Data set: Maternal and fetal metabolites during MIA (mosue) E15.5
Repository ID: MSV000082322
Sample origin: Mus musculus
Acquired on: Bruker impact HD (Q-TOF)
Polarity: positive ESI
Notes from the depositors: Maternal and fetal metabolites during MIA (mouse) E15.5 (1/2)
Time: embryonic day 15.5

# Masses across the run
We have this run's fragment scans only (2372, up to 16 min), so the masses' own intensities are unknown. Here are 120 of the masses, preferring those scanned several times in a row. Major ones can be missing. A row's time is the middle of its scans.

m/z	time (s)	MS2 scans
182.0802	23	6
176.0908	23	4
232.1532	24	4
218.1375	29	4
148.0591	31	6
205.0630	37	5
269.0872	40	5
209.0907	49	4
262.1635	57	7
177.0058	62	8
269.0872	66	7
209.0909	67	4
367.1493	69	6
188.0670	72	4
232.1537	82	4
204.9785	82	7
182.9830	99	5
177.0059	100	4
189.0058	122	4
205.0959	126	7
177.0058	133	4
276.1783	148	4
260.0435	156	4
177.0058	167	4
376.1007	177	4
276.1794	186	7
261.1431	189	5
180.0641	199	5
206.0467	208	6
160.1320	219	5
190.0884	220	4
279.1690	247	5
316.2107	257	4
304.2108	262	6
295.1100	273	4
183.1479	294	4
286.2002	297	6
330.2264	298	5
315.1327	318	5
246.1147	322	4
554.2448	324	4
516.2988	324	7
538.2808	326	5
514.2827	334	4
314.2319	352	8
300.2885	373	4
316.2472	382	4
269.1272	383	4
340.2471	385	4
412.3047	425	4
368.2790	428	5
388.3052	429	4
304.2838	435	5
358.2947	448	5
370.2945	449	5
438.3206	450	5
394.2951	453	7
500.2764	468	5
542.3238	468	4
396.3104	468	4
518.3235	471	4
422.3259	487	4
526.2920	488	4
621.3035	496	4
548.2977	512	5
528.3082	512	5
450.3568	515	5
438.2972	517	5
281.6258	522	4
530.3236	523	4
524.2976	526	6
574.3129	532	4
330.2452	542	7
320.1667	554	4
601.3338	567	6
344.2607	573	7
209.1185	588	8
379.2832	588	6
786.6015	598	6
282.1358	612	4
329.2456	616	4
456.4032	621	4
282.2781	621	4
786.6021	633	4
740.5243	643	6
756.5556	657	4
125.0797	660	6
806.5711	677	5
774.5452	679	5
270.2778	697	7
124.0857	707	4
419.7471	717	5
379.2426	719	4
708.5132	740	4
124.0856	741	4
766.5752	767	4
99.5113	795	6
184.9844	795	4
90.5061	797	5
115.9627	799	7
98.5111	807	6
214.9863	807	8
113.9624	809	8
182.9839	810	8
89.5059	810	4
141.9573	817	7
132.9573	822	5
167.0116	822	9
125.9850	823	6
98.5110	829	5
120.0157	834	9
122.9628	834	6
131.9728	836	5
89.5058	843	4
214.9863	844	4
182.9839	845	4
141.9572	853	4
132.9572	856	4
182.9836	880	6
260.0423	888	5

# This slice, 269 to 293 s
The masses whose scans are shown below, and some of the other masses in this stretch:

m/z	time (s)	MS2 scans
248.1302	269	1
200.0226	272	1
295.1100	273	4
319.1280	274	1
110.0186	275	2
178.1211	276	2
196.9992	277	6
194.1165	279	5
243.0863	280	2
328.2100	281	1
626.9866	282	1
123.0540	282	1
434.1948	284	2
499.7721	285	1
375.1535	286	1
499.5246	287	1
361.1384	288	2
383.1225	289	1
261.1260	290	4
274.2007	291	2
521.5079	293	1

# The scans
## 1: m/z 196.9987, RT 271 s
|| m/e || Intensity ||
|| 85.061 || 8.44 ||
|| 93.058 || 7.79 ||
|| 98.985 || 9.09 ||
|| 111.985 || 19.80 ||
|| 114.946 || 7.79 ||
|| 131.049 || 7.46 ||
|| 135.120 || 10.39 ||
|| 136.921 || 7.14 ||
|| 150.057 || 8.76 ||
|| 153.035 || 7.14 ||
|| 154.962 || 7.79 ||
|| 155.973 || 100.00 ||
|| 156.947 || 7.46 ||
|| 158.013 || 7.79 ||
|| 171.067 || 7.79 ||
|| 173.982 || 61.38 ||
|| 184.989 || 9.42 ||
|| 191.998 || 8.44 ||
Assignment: Likely inorganic or metal-containing ion. This scan alone may not settle the call. Estimated probability 0.76.

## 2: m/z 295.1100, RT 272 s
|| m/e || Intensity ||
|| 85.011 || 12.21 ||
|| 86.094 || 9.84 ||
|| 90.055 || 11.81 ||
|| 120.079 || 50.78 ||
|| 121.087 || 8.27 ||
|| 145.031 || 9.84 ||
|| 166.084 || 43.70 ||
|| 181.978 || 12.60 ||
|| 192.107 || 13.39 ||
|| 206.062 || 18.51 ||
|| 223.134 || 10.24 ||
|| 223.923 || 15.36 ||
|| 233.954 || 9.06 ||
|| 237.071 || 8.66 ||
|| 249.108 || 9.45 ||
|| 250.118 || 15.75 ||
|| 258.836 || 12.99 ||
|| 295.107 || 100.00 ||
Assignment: Tentative formulas, best first: C14H19N2O3S+ 0.51. If right, neutral C14H18N2O3S, [M+H]+. If C14H19N2O3S+: peaks explained: 206.062 C11H12NOS+, 166.084 C9H12NO2+, 145.031 C6H9O2S+, 120.079 C8H10N+, 90.055 C3H8NO2+.

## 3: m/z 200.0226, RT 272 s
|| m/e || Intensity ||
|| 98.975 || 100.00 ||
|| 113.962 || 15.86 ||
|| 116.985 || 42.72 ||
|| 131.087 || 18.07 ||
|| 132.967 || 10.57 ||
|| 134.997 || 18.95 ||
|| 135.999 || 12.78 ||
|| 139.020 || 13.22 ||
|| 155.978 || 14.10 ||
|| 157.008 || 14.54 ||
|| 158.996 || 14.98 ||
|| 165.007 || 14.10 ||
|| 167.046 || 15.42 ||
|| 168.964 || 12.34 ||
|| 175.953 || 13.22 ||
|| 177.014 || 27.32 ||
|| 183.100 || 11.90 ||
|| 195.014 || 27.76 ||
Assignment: Likely calcium adduct ion: CaC6H10NO4+. This scan alone may not settle the call. Estimated probability 0.94.

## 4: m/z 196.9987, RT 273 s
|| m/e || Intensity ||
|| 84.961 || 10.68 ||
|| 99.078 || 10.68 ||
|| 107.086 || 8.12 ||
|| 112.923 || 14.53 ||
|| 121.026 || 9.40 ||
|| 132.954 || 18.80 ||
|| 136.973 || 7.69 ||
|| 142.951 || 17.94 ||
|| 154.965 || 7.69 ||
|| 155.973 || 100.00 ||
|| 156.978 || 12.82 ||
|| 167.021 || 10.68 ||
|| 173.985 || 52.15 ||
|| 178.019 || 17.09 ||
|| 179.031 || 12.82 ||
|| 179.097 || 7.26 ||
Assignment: Likely inorganic or metal-containing ion. Estimated probability 0.80.

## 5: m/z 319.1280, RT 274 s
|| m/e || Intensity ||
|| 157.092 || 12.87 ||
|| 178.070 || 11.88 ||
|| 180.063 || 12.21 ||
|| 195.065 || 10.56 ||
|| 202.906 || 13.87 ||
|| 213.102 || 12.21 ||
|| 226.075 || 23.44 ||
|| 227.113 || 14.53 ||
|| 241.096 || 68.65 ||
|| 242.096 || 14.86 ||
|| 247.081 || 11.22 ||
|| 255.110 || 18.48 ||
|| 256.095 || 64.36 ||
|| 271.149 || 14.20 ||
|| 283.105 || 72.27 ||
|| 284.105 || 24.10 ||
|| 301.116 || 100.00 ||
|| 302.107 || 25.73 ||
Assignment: Tentative composition C16H19N2O5+. Estimated probability 0.69.
Peak assignments: 178.070 C6H12NO5+; 180.063 C9H10NO3+; 213.102 C13H13N2O+; 241.096 C14H13N2O2+ loss of C2H6O3; 255.110 C15H15N2O2+ loss of CH2O2 + H2O; 256.095 C15H14NO3+ loss of CH5NO2; 283.105 C16H15N2O3+ loss of 2 H2O; 301.116 C16H17N2O4+ loss of H2O

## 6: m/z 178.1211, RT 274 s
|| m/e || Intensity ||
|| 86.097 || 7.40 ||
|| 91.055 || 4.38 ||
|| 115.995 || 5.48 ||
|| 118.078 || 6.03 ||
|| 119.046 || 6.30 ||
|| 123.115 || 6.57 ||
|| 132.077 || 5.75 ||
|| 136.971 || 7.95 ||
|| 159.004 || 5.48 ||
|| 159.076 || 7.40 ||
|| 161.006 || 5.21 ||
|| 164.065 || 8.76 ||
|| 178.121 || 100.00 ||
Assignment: Tentative composition C11H16NO+. This scan alone may not settle the call.

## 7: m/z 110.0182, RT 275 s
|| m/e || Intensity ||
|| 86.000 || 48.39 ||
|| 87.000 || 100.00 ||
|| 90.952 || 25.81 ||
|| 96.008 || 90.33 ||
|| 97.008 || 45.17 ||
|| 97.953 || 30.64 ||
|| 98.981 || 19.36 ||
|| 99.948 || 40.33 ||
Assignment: Likely inorganic or metal-containing ion. This scan alone may not settle the call. Estimated probability 0.79.

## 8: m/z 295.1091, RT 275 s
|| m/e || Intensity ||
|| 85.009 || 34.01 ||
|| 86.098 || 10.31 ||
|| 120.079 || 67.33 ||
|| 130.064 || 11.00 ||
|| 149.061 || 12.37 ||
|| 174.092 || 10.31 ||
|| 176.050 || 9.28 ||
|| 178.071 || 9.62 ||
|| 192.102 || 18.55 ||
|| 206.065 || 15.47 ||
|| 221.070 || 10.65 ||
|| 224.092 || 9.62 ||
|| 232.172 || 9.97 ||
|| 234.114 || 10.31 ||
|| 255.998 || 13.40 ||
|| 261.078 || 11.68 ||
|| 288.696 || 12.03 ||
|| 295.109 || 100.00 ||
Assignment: Low-mass fragments fit 130.064 C9H8N+. Commonly read as 130.064 (indole methylene), though other structures fit.

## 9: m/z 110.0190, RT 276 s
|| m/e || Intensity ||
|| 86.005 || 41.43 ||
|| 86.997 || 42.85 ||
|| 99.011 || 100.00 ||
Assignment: Likely inorganic or metal-containing ion. This scan alone may not settle the call. Estimated probability 0.79.

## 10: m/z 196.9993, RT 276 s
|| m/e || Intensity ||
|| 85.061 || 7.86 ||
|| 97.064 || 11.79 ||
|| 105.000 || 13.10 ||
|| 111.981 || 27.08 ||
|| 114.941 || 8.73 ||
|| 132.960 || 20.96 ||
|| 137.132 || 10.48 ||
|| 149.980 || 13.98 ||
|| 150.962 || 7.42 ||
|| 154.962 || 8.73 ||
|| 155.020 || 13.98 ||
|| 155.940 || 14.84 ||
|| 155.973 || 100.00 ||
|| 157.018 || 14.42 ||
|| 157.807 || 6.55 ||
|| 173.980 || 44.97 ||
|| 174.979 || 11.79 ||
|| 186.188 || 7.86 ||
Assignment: Likely inorganic or metal-containing ion. This scan alone may not settle the call. Estimated probability 0.76.

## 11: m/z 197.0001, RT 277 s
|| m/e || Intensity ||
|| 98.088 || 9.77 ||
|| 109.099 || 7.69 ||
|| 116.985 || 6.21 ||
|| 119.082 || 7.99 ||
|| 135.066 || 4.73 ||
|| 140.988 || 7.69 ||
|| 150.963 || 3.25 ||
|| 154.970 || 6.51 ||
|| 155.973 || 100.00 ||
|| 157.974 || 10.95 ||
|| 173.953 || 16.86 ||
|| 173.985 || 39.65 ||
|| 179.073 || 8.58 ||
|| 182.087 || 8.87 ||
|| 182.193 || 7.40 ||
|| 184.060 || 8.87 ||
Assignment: Likely inorganic or metal-containing ion. This scan alone may not settle the call. Estimated probability 0.78.

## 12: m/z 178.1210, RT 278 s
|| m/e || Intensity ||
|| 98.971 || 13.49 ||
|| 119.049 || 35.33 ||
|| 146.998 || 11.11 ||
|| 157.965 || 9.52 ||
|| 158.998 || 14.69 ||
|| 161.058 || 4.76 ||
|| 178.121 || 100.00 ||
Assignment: Composition C11H16NO+; not identified further. This scan alone may not settle the call.

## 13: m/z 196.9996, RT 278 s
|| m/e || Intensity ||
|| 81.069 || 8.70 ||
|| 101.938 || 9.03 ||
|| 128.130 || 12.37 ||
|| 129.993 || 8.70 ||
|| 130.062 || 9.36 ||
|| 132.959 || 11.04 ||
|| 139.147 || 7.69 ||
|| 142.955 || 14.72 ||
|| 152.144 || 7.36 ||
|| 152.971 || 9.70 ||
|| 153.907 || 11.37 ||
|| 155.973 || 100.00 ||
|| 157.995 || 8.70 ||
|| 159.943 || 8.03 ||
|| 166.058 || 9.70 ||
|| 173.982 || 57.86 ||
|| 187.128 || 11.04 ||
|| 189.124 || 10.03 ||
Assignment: Likely inorganic or metal-containing ion. This scan alone may not settle the call. Estimated probability 0.76.

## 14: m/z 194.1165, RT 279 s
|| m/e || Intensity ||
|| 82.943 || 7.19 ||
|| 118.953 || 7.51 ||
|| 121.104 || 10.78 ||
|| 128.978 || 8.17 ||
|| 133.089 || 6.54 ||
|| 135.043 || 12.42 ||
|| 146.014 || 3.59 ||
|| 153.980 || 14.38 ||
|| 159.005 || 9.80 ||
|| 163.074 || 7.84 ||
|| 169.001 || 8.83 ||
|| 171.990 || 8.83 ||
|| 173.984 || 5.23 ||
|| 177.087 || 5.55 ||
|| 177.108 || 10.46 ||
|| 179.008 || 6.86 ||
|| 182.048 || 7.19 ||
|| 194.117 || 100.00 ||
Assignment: Tentative composition C11H16NO2+.

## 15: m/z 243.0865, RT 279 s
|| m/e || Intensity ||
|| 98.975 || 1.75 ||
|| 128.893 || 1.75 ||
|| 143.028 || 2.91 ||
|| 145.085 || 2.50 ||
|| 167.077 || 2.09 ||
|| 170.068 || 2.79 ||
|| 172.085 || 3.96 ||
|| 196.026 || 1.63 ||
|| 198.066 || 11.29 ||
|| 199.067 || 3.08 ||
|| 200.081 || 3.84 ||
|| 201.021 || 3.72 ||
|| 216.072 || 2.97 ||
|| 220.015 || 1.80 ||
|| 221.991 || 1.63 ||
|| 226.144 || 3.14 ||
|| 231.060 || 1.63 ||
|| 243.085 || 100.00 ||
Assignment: Composition C12H11N4O2+; not identified further.

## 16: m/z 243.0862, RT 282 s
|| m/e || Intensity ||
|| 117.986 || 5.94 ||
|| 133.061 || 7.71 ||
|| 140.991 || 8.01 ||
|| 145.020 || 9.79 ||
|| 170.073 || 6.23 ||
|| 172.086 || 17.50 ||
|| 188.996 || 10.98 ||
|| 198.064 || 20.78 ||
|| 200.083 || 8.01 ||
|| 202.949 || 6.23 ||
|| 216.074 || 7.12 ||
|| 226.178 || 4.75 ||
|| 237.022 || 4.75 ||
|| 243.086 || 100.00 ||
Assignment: Tentatively lumichrome, Cc1cc2nc3[nH]c(=O)[nH]c(=O)c3nc2cc1C or a related isomer (C12H10N4O2, [M+H]+).

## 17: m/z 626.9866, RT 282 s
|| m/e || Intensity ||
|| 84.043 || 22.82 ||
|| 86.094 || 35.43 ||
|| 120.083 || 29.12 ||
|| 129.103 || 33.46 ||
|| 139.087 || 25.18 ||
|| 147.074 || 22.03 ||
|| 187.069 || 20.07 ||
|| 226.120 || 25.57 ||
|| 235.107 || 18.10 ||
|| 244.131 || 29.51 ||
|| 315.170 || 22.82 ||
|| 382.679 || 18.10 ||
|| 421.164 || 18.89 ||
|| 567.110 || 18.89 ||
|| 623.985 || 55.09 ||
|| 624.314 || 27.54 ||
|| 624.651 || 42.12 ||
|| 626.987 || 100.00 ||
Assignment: Low-mass fragments fit 129.103 C6H13N2O+.

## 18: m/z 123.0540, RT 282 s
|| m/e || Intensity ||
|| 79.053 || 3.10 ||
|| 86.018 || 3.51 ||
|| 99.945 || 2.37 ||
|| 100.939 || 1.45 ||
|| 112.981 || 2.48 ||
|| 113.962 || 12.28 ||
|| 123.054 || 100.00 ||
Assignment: Likely inorganic or metal-containing ion. Estimated probability 0.80.

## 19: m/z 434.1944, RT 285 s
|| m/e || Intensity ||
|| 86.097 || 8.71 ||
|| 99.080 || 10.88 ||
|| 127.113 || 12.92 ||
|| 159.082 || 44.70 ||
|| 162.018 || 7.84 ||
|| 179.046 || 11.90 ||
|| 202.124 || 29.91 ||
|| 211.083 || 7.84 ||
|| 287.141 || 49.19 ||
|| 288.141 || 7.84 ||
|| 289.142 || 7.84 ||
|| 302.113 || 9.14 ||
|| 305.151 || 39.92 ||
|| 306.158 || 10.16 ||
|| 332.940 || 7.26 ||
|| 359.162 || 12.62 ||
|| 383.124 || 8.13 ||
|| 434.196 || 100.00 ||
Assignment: Likely formula C18H31N3O7S ([M+H]+, ion C18H32N3O7S+). Estimated probability 0.90. Likely class: Carboxylic acids and derivatives. This scan alone may not settle the call.
Candidates for C18H31N3O7S [M+H]+, with the chance of each: 0.15 CCCCCC(=O)CCSCC(NC(=O)CCC(N)C(=O)O)C(=O)NCC(=O)O (in silico); 0.85 other
Peak assignments: 86.097 C5H12N+; 99.080 C6H11O+; 159.082 C8H15OS+; 179.046 C5H11N2O3S+; 202.124 C10H20NOS+; 287.141 C13H23N2O3S+; 305.151 C13H25N2O4S+; 359.162 C16H27N2O5S+ loss of C2H5NO2; 434.196 precursor

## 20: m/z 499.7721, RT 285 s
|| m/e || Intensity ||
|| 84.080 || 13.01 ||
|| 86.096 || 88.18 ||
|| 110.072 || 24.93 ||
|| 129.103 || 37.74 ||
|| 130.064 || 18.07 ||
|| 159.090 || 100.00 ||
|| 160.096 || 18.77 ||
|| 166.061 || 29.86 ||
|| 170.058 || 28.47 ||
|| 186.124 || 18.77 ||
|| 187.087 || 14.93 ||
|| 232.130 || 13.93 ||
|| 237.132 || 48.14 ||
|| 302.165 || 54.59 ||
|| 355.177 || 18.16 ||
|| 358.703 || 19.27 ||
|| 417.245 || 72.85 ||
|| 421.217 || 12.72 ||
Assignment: Low-mass fragments fit 159.090 C10H11N2+, 129.103 C6H13N2O+, 86.096 C5H12N+, 84.080 C5H10N+. Commonly read as 159.090 (tryptophan immonium), 86.096 (leucine or isoleucine immonium), though other structures fit.

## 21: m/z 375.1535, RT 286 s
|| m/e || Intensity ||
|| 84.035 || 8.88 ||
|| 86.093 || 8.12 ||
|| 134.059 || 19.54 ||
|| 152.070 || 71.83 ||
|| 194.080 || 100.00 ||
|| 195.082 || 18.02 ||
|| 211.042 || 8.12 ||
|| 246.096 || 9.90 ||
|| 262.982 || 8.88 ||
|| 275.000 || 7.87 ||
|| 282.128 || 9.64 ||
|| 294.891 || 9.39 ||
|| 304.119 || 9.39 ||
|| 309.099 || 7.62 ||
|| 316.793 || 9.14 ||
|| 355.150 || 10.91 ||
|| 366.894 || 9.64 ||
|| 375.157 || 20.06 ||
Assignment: Tentative composition C19H23N2O6+. Estimated probability 0.61.
Peak assignments: 134.059 C8H8NO+; 152.070 C8H10NO2+; 194.080 C10H12NO3+; 246.096 C10H16NO6+

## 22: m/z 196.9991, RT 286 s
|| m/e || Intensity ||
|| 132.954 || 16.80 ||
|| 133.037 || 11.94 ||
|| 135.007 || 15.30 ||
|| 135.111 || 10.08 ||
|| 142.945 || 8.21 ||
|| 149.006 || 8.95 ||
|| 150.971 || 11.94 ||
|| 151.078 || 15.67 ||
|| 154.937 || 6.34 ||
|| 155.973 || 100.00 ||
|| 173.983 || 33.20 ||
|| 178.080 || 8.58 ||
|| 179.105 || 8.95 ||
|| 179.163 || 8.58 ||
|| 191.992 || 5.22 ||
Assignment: Likely inorganic or metal-containing ion. This scan alone may not settle the call. Estimated probability 0.65.

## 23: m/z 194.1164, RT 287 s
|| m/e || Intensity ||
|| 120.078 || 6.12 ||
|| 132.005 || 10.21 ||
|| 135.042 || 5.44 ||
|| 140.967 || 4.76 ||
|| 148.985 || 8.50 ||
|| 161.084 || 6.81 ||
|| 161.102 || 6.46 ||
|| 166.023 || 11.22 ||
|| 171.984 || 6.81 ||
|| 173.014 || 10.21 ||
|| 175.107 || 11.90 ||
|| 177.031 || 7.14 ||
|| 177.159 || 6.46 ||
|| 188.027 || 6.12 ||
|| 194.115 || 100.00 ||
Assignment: Tentative composition C11H16NO2+.

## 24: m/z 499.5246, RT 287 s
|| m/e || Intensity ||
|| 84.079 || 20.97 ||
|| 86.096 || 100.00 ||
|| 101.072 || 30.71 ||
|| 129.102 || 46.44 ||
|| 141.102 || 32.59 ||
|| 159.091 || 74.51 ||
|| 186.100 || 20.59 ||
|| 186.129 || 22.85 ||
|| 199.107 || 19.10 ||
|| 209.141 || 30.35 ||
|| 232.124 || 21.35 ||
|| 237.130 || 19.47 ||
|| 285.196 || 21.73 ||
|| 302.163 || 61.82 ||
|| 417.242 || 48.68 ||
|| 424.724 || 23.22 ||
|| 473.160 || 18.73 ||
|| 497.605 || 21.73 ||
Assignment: Low-mass fragments fit 129.102 C6H13N2O+, 86.096 C5H12N+. Commonly read as 86.096 (leucine or isoleucine immonium), though other structures fit.

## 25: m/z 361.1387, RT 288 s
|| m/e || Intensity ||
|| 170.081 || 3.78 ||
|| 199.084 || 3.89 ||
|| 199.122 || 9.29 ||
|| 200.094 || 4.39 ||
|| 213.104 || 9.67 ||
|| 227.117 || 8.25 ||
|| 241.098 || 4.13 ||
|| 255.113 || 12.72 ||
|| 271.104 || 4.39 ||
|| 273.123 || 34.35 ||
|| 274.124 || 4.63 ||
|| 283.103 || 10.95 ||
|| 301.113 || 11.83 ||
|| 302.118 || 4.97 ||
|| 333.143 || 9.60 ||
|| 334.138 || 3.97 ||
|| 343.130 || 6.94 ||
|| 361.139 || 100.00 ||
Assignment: Likely formula C18H20N2O6 ([M+H]+, ion C18H21N2O6+). Estimated probability 0.83.
Peak assignments: 170.081 C8H12NO3+; 199.084 C12H11N2O+; 199.122 C13H15N2+; 227.117 C14H15N2O+; 255.113 C15H15N2O2+; 273.123 C15H17N2O3+ loss of C3H4O3; 333.143 C17H21N2O5+ loss of CO; 361.139 precursor

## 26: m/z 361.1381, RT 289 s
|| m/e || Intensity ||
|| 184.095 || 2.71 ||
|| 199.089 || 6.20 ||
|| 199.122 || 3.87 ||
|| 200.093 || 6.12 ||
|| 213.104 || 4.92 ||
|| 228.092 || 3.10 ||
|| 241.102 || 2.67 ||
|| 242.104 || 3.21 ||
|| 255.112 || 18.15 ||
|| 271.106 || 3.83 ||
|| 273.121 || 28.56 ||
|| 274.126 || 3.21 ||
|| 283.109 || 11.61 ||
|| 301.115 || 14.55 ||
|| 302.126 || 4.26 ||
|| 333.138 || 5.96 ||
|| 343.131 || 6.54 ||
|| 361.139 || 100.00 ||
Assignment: Likely formula C18H20N2O6 ([M+H]+, ion C18H21N2O6+). Estimated probability 0.81.
Peak assignments: 184.095 C9H14NO3+; 199.122 C13H15N2+; 255.112 C15H15N2O2+; 271.106 C15H15N2O3+ loss of C3H6O3; 273.121 C15H17N2O3+ loss of C3H4O3; 301.115 C16H17N2O4+ loss of C2H4O2; 361.139 precursor

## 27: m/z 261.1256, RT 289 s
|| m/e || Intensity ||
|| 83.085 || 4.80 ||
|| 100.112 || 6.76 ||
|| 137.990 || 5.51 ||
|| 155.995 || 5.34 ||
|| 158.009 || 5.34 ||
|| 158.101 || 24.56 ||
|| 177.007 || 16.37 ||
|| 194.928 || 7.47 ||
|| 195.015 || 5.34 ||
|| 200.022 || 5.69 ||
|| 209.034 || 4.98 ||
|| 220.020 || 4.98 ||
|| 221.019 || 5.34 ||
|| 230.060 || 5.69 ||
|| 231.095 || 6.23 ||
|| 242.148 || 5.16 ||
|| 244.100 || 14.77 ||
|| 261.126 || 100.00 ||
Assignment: Low-mass fragments fit 100.112 C6H14N+, 83.085 C6H11+.

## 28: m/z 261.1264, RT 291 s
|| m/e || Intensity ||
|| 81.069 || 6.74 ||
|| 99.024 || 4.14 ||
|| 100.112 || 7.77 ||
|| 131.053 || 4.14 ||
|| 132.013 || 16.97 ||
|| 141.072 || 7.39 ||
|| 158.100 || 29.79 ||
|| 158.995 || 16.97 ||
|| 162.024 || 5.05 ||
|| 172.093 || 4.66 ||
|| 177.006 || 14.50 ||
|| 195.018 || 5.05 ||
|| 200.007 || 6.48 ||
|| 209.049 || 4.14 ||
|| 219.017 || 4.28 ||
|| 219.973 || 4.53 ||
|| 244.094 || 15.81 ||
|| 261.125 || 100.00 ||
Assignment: Low-mass fragments fit 100.112 C6H14N+, 81.069 C6H9+.

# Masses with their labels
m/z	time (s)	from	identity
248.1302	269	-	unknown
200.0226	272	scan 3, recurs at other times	probably a calcium adduct ion (perhaps background, or a peak's tail)
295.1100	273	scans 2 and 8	unknown
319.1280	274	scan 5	tentatively C16H19N2O5+
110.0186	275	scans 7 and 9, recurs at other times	probably an inorganic or metal-containing ion (perhaps background, or a peak's tail)
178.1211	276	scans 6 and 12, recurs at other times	tentatively C11H16NO+ (perhaps background, or a peak's tail)
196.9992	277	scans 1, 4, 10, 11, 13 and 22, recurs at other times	probably an inorganic or metal-containing ion (perhaps background, or a peak's tail)
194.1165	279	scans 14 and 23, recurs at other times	tentatively C11H16NO2+ (perhaps background, or a peak's tail)
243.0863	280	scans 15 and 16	tentatively lumichrome or an isomer, C12H10N4O2 [M+H]+
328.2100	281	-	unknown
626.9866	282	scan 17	unknown
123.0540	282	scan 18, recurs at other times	probably an inorganic or metal-containing ion (perhaps background, or a peak's tail)
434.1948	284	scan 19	probably C18H31N3O7S [M+H]+
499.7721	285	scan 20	unknown
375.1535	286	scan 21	tentatively C19H23N2O6+
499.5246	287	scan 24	unknown
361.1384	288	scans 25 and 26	probably C18H20N2O6 [M+H]+
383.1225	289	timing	probably [M+Na]+ of the molecule that gives 361.1384 (C18H20N2O6)
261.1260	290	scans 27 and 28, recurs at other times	unknown (perhaps background, or a peak's tail)
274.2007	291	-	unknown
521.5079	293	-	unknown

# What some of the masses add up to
- At 288 s, 2 masses probably come from one molecule, C18H20N2O6: 361.1384 [M+H]+ and 383.1225 [M+Na]+.